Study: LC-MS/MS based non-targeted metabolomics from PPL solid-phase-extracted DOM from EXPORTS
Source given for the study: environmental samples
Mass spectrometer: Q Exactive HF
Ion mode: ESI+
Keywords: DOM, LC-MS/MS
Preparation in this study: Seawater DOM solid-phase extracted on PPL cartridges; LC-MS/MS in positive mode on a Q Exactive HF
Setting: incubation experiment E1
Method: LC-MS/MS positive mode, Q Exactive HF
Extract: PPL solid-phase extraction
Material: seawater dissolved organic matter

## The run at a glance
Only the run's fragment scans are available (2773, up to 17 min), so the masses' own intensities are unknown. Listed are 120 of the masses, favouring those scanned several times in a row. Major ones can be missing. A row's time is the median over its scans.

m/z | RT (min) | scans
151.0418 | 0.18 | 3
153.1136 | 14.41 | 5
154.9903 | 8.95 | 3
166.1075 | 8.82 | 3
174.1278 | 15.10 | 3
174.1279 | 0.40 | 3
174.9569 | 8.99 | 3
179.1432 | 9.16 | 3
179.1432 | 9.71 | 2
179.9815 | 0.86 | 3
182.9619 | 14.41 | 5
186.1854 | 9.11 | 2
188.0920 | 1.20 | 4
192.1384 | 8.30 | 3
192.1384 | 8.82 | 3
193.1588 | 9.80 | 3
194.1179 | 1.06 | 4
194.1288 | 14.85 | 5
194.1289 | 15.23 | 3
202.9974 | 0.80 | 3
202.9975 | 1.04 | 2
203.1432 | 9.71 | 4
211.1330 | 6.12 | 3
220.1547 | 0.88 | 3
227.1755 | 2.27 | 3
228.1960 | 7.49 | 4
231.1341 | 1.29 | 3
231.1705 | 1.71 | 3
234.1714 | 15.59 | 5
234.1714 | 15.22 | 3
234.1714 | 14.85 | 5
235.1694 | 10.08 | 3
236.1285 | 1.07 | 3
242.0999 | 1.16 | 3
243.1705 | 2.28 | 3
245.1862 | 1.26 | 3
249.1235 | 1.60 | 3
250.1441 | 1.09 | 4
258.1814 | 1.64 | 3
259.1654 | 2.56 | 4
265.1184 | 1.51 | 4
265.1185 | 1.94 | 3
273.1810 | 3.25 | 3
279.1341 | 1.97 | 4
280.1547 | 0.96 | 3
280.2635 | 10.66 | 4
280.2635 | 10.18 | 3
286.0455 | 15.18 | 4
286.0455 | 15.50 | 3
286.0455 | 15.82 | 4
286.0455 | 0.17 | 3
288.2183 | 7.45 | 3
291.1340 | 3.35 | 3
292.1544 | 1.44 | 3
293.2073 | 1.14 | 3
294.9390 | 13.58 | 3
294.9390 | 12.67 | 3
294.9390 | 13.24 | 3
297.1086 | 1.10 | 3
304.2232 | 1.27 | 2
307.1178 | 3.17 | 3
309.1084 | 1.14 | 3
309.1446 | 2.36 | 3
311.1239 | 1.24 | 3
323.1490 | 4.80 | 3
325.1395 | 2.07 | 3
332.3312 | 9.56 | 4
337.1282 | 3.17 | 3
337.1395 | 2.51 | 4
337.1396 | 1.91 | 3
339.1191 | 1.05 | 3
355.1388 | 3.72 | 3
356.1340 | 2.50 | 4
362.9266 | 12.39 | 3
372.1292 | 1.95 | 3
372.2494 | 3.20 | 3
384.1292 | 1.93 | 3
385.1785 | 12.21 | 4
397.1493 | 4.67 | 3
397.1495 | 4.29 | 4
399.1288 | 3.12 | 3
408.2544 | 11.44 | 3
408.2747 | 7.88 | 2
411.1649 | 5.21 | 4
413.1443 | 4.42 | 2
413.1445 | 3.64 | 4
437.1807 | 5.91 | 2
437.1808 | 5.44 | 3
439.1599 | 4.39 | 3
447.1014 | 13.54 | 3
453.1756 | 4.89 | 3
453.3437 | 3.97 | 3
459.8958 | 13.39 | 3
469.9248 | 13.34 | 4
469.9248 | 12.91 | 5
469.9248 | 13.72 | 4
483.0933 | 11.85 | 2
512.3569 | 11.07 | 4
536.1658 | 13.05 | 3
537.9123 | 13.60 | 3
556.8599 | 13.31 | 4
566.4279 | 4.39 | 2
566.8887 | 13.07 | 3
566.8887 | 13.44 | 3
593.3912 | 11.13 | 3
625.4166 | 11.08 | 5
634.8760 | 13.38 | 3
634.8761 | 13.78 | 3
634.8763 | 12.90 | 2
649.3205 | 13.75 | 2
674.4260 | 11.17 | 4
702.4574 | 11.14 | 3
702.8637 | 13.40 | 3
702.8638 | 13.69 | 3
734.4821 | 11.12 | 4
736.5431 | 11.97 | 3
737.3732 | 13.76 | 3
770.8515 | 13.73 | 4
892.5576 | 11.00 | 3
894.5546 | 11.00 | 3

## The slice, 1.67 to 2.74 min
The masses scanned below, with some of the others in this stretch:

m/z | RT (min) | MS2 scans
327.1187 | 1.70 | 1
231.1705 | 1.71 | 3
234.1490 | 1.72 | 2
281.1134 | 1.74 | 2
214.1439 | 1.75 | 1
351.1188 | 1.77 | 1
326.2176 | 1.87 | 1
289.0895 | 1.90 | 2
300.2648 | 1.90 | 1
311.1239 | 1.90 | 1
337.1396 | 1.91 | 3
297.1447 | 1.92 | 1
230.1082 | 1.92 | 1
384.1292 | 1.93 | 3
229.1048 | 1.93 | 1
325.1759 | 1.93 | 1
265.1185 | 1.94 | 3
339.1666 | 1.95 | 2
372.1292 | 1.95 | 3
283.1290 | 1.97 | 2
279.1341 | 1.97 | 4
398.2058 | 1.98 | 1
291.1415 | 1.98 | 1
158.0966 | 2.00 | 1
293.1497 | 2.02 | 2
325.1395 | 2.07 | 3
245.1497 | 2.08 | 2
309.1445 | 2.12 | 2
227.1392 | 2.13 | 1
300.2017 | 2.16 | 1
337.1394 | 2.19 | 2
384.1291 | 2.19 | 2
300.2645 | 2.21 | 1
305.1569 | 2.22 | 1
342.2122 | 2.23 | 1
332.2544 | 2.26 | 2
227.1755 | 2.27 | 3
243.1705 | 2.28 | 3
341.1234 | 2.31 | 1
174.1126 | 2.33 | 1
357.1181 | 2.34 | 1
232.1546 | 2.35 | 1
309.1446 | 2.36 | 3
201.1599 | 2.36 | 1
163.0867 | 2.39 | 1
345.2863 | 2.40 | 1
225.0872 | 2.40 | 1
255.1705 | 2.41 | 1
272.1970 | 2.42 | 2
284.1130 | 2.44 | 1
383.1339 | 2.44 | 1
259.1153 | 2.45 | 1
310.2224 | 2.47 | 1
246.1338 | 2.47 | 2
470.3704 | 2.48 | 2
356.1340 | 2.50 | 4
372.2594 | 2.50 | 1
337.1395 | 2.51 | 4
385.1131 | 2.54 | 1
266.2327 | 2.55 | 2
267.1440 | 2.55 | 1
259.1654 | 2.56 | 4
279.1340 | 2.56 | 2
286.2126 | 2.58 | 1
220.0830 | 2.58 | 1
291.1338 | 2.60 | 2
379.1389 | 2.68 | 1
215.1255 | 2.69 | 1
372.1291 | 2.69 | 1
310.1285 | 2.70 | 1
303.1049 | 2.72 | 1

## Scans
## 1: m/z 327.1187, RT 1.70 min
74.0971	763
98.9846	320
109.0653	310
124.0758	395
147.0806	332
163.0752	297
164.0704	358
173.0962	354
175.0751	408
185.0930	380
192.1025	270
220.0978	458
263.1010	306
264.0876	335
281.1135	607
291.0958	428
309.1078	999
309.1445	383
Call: C14H19N2O7+; most likely C14H18N2O7 as [M+H]+. No structure assigned.
Assigned peaks:
74.0971 C4H12N+
109.0653 C7H9O+
124.0758 C7H10NO+
147.0806 C10H11O+
163.0752 C10H11O2+
164.0704 C9H10NO2+
173.0962 C12H13O+
175.0751 C11H11O2+
185.0930 C8H13N2O3+
192.1025 C11H14NO2+
220.0978 C12H14NO3+
264.0876 C13H14NO5+ loss of CH5NO2
281.1135 C13H17N2O5+ loss of CH2O2
Chance of each structure for C14H18N2O7 [M+H]+:
Humilixanthin, O=C(O)C1=CC(=CC=NC(CCCO)C(=O)O)CC(C(=O)O)N1 (0.27)
something else (0.73)

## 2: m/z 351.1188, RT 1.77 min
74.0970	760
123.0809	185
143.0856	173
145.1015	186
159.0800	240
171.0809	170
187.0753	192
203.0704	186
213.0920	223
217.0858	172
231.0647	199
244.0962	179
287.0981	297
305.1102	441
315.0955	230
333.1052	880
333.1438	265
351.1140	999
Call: Low-mass fragments fit 145.1015 C11H13+, 143.0856 C11H11+, 123.0809 C8H11O+, 74.0970 C4H12N+.

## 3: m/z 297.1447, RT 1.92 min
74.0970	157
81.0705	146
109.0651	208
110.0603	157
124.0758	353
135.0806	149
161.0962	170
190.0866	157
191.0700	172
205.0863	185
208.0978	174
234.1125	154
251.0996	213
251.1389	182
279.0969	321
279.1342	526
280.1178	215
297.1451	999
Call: Ion formula probably C14H21N2O5+.
Assigned peaks:
74.0970 C4H12N+
81.0705 C6H9+
109.0651 C7H9O+
110.0603 C6H8NO+
124.0758 C7H10NO+
135.0806 C9H11O+
161.0962 C11H13O+
190.0866 C11H12NO2+
191.0700 C11H11O3+
205.0863 C12H13O3+ loss of C2H8N2O2
208.0978 C11H14NO3+ loss of C3H7NO2
234.1125 C13H16NO3+ loss of CH5NO2
251.1389 C13H19N2O3+ loss of CH2O2
279.1342 C14H19N2O4+ loss of H2O
297.1451 precursor

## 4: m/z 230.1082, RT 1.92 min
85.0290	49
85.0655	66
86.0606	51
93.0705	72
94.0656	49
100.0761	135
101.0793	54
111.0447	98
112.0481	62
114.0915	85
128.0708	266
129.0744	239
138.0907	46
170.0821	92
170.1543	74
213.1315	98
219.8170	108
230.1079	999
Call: Low-mass fragments fit 85.0655 C5H9O+.

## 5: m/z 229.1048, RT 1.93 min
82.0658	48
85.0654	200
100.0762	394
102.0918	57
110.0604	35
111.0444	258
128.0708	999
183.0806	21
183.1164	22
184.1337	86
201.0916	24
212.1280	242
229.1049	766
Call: Low-mass fragments fit 100.0762 C5H10NO+, 85.0654 C5H9O+.

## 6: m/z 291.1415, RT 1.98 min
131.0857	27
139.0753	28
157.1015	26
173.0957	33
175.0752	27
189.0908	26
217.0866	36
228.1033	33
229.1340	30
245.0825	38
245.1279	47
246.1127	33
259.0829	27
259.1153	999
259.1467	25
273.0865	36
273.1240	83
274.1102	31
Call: Candidate ion formulas, none certain: C17H23O2S+, score 0.39. Losses from the precursor: CH4O to 259.1153.

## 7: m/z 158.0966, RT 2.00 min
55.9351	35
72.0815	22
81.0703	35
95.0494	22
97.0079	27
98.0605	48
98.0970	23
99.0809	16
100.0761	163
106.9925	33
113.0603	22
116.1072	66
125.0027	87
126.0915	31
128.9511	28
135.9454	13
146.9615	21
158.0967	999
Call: Ion formula probably C11H12N+. Another ion of the same compound would help confirm this.

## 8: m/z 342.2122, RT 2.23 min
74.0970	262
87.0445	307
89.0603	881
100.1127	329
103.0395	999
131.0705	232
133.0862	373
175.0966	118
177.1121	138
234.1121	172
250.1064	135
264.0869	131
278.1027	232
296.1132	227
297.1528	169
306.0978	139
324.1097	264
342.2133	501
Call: Ion formula probably C14H32NO8+.
Assigned peaks:
87.0445 C4H7O2+
89.0603 C4H9O2+
103.0395 C4H7O3+
131.0705 C6H11O3+
133.0862 C6H13O3+
175.0966 C8H15O4+
177.1121 C8H17O4+
342.2133 precursor

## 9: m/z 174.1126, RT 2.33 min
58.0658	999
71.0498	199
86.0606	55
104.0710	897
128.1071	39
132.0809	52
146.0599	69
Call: C8H16NO3+; most likely C8H15NO3 as [M+H]+. No structure assigned. Likely class: Carboxylic acids and derivatives.
Assigned peaks:
58.0658 C3H8N+
71.0498 C4H7O+
86.0606 C4H8NO+ loss of C4H8O2
104.0710 C4H10NO2+ loss of C4H6O

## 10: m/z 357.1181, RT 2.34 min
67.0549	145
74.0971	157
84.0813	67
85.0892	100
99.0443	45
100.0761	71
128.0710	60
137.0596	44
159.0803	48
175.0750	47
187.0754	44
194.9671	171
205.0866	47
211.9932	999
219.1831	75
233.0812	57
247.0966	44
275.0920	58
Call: Ion formula probably C16H21O9+. This scan alone may not settle the call.

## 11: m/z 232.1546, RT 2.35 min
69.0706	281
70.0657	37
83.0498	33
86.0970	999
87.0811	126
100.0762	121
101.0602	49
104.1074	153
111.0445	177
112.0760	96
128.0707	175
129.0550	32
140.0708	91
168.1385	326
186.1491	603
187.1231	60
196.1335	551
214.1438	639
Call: Ion formula C11H22NO4+; adduct and structure open.
Assigned peaks:
69.0706 C5H9+
86.0970 C5H12N+
87.0811 C5H11O+
100.0762 C5H10NO+
101.0602 C5H9O2+
104.1074 C5H14NO+
111.0445 C6H7O2+
112.0760 C6H10NO+
128.0707 C6H10NO2+
168.1385 C10H18NO+ loss of CH2O2 + H2O
186.1491 C10H20NO2+ loss of CH2O2
196.1335 C11H18NO2+ loss of 2 H2O
214.1438 C11H20NO3+ loss of H2O

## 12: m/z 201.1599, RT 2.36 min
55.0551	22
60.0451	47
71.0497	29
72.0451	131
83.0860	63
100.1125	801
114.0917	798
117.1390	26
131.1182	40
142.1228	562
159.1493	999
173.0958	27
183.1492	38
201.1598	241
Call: Neutral formula C10H20N2O2 ([M+H]+); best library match N,n'-diacetyl-1,6-diaminohexane, SMILES CC(=O)NCCCCCCNC(C)=O. Regioisomers cannot be ruled out by MS2. (Carboxylic acids and derivatives).
Assigned peaks:
55.0551 C4H7+
60.0451 C2H6NO+
72.0451 C3H6NO+
83.0860 C6H11+
100.1125 C6H14N+
117.1390 C6H17N2+ loss of C4H4O2
142.1228 C8H16NO+ from *CCCCCCNC(C)=O
159.1493 C8H19N2O+ loss of C2H2O
183.1492 C10H19N2O+ loss of H2O
201.1598 precursor

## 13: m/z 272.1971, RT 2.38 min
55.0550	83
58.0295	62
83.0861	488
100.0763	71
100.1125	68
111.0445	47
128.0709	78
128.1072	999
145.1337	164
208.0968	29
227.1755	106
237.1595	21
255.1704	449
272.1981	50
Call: Ion formula C13H26N3O3+; adduct and structure open. Likely class: Carboxylic acids and derivatives.
Assigned peaks:
55.0550 C4H7+
58.0295 C2H4NO+
83.0861 C6H11+
100.0763 C5H10NO+
100.1125 C6H14N+
111.0445 C6H7O2+
128.0709 C6H10NO2+
128.1072 C7H14NO+
145.1337 C7H17N2O+
227.1755 C12H23N2O2+ loss of CH3NO
255.1704 C13H23N2O3+ loss of NH3
272.1981 precursor

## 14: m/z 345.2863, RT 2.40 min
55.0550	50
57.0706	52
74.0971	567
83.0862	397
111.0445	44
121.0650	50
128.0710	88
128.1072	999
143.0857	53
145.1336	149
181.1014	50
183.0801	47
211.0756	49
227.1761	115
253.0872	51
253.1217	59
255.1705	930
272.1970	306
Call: Candidate ion formulas, none certain: C17H37N4O3+, score 0.23. Low-mass fragments fit 145.1336 C7H17N2O+, 143.0857 C11H11+, 128.1072 C7H14NO+, 128.0710 C6H10NO2+, 121.0650 C8H9O+, 83.0862 C6H11+, 74.0971 C4H12N+.

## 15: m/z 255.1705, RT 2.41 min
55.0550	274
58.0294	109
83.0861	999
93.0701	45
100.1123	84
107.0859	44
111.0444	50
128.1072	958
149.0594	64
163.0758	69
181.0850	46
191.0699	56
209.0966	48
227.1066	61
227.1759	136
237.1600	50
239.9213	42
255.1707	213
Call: Ion formula C13H23N2O3+; adduct and structure open.
Assigned peaks:
55.0550 C4H7+
58.0294 C2H4NO+
83.0861 C6H11+
93.0701 C7H9+
100.1123 C6H14N+
107.0859 C8H11+
111.0444 C6H7O2+
128.1072 C7H14NO+
163.0758 C10H11O2+
227.1759 C12H23N2O2+ loss of CO
237.1600 C13H21N2O2+ loss of H2O
255.1707 precursor

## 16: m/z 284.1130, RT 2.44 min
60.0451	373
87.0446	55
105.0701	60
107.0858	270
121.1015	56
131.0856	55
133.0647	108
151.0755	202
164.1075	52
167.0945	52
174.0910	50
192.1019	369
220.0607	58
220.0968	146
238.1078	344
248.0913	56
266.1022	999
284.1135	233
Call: C13H18NO6+; most likely C13H17NO6 as [M+H]+. No structure assigned.
Assigned peaks:
60.0451 C2H6NO+
87.0446 C4H7O2+
105.0701 C8H9+
107.0858 C8H11+
121.1015 C9H13+
131.0856 C10H11+
133.0647 C9H9O+
151.0755 C9H11O2+
164.1075 C10H14NO+
174.0910 C11H12NO+
192.1019 C11H14NO2+ loss of C2H4O4
220.0607 C11H10NO4+
220.0968 C12H14NO3+ loss of CH2O2 + H2O
238.1078 C12H16NO4+ loss of CH2O2
266.1022 C13H16NO5+ loss of H2O
284.1135 precursor

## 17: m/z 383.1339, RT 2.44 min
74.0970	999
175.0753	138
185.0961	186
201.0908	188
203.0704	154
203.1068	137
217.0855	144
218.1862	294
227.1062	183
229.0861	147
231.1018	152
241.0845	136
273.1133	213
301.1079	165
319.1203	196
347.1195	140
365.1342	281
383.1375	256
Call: C18H23O9+; most likely C18H22O9 as [M+H]+. No structure assigned.

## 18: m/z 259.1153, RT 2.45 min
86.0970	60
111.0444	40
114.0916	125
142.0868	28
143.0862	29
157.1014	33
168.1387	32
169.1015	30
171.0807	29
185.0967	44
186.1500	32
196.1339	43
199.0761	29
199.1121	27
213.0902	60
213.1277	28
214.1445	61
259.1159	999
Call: Low-mass fragments fit 169.1015 C13H13+, 157.1014 C12H13+, 143.0862 C11H11+, 142.0868 C7H12NO2+, 114.0916 C6H12NO+, 86.0970 C5H12N+. Possible markers: 86.0970 (leucine or isoleucine immonium).

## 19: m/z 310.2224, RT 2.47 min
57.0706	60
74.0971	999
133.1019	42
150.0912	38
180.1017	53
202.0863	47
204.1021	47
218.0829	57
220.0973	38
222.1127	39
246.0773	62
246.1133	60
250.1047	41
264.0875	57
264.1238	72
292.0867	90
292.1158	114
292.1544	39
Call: Ion formula probably C14H32NO6+.
Assigned peaks:
57.0706 C4H9+
74.0971 C4H12N+
133.1019 C10H13+

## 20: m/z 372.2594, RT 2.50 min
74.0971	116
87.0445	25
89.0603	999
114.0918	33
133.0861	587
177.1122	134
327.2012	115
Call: C16H38NO8+; most likely C16H34O8 as [M+NH4]+. No structure assigned.
Assigned peaks:
89.0603 C4H9O2+
133.0861 C6H13O3+
177.1122 C8H17O4+

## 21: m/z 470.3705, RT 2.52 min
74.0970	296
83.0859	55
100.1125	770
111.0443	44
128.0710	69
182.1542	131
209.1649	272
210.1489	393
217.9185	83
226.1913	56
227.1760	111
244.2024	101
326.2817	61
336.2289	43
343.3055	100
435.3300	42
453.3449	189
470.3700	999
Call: C24H48N5O4+; most likely C24H47N5O4 as [M+H]+. No structure assigned. Likely class: Carboxylic acids and derivatives.
Assigned peaks:
74.0970 C4H12N+
83.0859 C6H11+
100.1125 C6H14N+
111.0443 C6H7O2+
128.0710 C6H10NO2+
182.1542 C11H20NO+
209.1649 C12H21N2O+
210.1489 C12H20NO2+
226.1913 C12H24N3O+
227.1760 C12H23N2O2+
244.2024 C12H26N3O2+
326.2817 C18H36N3O2+
453.3449 C24H45N4O4+ loss of NH3
470.3700 precursor

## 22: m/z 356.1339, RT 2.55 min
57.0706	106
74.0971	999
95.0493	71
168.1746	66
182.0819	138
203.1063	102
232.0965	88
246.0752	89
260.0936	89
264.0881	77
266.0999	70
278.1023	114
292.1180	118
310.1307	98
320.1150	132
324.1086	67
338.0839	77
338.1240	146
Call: C16H22NO8+; most likely C16H21NO8 as [M+H]+. No structure assigned.
Assigned peaks:
57.0706 C4H9+
74.0971 C4H12N+
95.0493 C6H7O+
182.0819 C9H12NO3+
203.1063 C13H15O2+
264.0881 C13H14NO5+ loss of C3H8O3
278.1023 C14H16NO5+ loss of C2H6O3
292.1180 C15H18NO5+ loss of CH2O2 + H2O
324.1086 C15H18NO7+ loss of CH4O
338.1240 C16H20NO7+ loss of H2O

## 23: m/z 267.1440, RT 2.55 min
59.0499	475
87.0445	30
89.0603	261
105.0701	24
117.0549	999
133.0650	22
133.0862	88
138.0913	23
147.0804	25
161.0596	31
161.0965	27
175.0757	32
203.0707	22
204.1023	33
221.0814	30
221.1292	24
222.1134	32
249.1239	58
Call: C11H23O7+; most likely C11H22O7 as [M+H]+. No structure assigned. Likely class: Carboxylic acids and derivatives.
Assigned peaks:
59.0499 C3H7O+
89.0603 C4H9O2+
117.0549 C5H9O3+
133.0862 C6H13O3+

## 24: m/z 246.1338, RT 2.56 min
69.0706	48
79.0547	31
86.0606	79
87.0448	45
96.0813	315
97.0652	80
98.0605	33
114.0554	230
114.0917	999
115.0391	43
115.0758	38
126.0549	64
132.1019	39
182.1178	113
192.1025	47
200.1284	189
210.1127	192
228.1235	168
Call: C11H20NO5+; most likely C11H19NO5 as [M+H]+. No structure assigned. Likely class: Fatty Acyls.
Assigned peaks:
69.0706 C5H9+
86.0606 C4H8NO+
87.0448 C4H7O2+
96.0813 C6H10N+
97.0652 C6H9O+
114.0554 C5H8NO2+
114.0917 C6H12NO+
115.0391 C5H7O3+
126.0549 C6H8NO2+
182.1178 C10H16NO2+ loss of CH2O2 + H2O
192.1025 C11H14NO2+ loss of 3 H2O
200.1284 C10H18NO3+ loss of CH2O2
210.1127 C11H16NO3+ loss of 2 H2O
228.1235 C11H18NO4+ loss of H2O
Chance of each structure for C11H19NO5 [M+H]+:
6-(4-carboxybutanoylamino)hexanoic acid, O=C(O)CCCCCNC(=O)CCCC(=O)O (in silico) (0.19)
something else (0.81)

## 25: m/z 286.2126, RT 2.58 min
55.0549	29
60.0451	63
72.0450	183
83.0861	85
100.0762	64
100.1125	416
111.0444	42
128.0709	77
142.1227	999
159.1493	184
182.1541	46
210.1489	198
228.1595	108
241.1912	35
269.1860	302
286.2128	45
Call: Ion formula C14H28N3O3+; adduct and structure open.
Assigned peaks:
60.0451 C2H6NO+
72.0450 C3H6NO+
83.0861 C6H11+
100.0762 C5H10NO+
100.1125 C6H14N+
111.0444 C6H7O2+
128.0709 C6H10NO2+
142.1227 C8H16NO+
159.1493 C8H19N2O+
182.1541 C11H20NO+
210.1489 C12H20NO2+ loss of C2H8N2O
228.1595 C12H22NO3+ loss of C2H6N2
269.1860 C14H25N2O3+ loss of NH3
286.2128 precursor

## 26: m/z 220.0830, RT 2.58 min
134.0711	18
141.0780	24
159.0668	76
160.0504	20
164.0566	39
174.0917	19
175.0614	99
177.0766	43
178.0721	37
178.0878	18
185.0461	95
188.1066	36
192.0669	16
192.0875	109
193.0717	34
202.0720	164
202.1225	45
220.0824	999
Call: Tentatively 2-amino-6-propanoyl-3H-pteridin-4-one, CCC(=O)c1cnc2nc(N)[nH]c(=O)c2n1 or a related isomer (C9H9N5O2, [M+H]+).
Assigned peaks:
134.0711 C7H8N3+ loss of C2H2N2O2
159.0668 C8H7N4+ loss of CH3NO2
160.0504 C8H6N3O+ loss of CH4N2O
164.0566 C6H6N5O+ loss of C3H4O
175.0614 C8H7N4O+ loss of CH3NO
178.0721 C7H8N5O+ loss of C2H2O
185.0461 C9H5N4O+ loss of H2O + NH3
193.0717 C8H9N4O2+ loss of HCN
202.0720 C9H8N5O+ loss of H2O
220.0824 precursor
Chance of each structure for C9H9N5O2 [M+H]+:
2-amino-6-propanoyl-3H-pteridin-4-one, CCC(=O)c1cnc2nc(N)[nH]c(=O)c2n1 (0.45)
Nc1nc2n[nH]c(CC#CCO)c2c(=O)[nH]1 (0.07)
something else (0.48)

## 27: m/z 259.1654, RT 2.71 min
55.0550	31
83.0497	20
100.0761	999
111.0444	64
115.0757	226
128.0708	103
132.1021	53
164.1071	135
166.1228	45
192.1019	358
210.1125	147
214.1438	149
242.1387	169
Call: Ion formula C12H23N2O4+; adduct and structure open.
Assigned peaks:
100.0761 C5H10NO+
111.0444 C6H7O2+
115.0757 C6H11O2+
128.0708 C6H10NO2+
132.1021 C6H14NO2+
164.1071 C10H14NO+
166.1228 C10H16NO+ loss of C2H7NO3
192.1019 C11H14NO2+
210.1125 C11H16NO3+
214.1438 C11H20NO3+ loss of CH3NO
242.1387 C12H20NO4+ loss of NH3

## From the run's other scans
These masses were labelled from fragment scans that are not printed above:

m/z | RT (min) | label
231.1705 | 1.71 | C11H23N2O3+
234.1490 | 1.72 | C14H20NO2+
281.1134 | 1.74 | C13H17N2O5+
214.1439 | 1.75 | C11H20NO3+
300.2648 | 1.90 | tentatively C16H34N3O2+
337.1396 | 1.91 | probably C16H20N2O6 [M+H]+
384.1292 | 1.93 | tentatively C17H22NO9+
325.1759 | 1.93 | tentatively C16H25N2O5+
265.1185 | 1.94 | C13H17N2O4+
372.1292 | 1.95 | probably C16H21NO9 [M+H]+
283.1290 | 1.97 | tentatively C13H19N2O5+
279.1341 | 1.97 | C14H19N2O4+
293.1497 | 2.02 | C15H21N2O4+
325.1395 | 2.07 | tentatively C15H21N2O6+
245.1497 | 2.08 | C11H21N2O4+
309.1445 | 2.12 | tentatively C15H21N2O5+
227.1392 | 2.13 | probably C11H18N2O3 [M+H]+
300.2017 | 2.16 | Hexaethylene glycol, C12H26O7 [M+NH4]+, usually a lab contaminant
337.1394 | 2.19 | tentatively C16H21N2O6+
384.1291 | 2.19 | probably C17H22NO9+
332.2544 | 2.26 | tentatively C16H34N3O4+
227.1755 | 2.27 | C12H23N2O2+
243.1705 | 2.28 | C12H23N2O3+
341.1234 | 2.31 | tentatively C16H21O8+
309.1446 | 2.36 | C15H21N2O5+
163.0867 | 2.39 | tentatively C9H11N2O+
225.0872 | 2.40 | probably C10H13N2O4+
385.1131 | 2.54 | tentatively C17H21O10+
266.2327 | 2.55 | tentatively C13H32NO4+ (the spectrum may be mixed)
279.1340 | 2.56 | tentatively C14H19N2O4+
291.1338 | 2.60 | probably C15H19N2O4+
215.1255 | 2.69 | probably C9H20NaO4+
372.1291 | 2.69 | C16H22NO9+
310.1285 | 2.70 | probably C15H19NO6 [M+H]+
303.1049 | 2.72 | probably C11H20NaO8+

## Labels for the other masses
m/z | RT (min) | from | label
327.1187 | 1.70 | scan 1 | probably C14H18N2O7 [M+H]+
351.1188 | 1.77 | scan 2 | unlabelled
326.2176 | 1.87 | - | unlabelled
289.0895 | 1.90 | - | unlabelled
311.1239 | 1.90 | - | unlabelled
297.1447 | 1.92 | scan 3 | tentatively C14H21N2O5+
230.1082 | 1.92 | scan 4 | unlabelled
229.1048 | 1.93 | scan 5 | unlabelled
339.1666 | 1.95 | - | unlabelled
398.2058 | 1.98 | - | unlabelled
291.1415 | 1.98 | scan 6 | unlabelled
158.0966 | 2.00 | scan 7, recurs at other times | tentatively C11H12N+ (perhaps background, or a peak's tail)
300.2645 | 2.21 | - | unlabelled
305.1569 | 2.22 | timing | probably [M+Na]+ of the molecule that gives 300.2017 (Hexaethylene glycol), usually a lab contaminant
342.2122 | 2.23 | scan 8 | tentatively C14H32NO8+
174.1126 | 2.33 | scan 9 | probably C8H15NO3 [M+H]+
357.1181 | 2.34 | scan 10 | tentatively C16H21O9+
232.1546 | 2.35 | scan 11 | C11H22NO4+
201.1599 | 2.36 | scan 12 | putatively N,n'-diacetyl-1,6-diaminohexane, C10H20N2O2 [M+H]+
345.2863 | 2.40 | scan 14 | unlabelled
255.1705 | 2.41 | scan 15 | C13H23N2O3+
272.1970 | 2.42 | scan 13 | C13H26N3O3+
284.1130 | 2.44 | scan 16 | probably C13H17NO6 [M+H]+
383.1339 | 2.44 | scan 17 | probably C18H22O9 [M+H]+
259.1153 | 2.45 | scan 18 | unlabelled
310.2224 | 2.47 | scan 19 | tentatively C14H32NO6+
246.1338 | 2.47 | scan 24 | probably C11H19NO5 [M+H]+
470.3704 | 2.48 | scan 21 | probably C24H47N5O4 [M+H]+
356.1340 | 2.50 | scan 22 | probably C16H21NO8 [M+H]+
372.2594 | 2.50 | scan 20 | probably C16H34O8 [M+NH4]+, in a PEG-type series, so probably a contaminant
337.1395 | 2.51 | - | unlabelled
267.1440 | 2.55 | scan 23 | probably C11H22O7 [M+H]+
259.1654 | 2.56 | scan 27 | C12H23N2O4+
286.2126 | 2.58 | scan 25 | C14H28N3O3+
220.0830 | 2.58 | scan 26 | tentatively 2-amino-6-propanoyl-3H-pteridin-4-one or an isomer, C9H9N5O2 [M+H]+
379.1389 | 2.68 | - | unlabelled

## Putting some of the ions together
- At 2.16 min, 2 masses probably come from one molecule, Hexaethylene glycol (C12H26O7), usually a lab contaminant: 300.2017 [M+NH4]+ and 305.1569 [M+Na]+.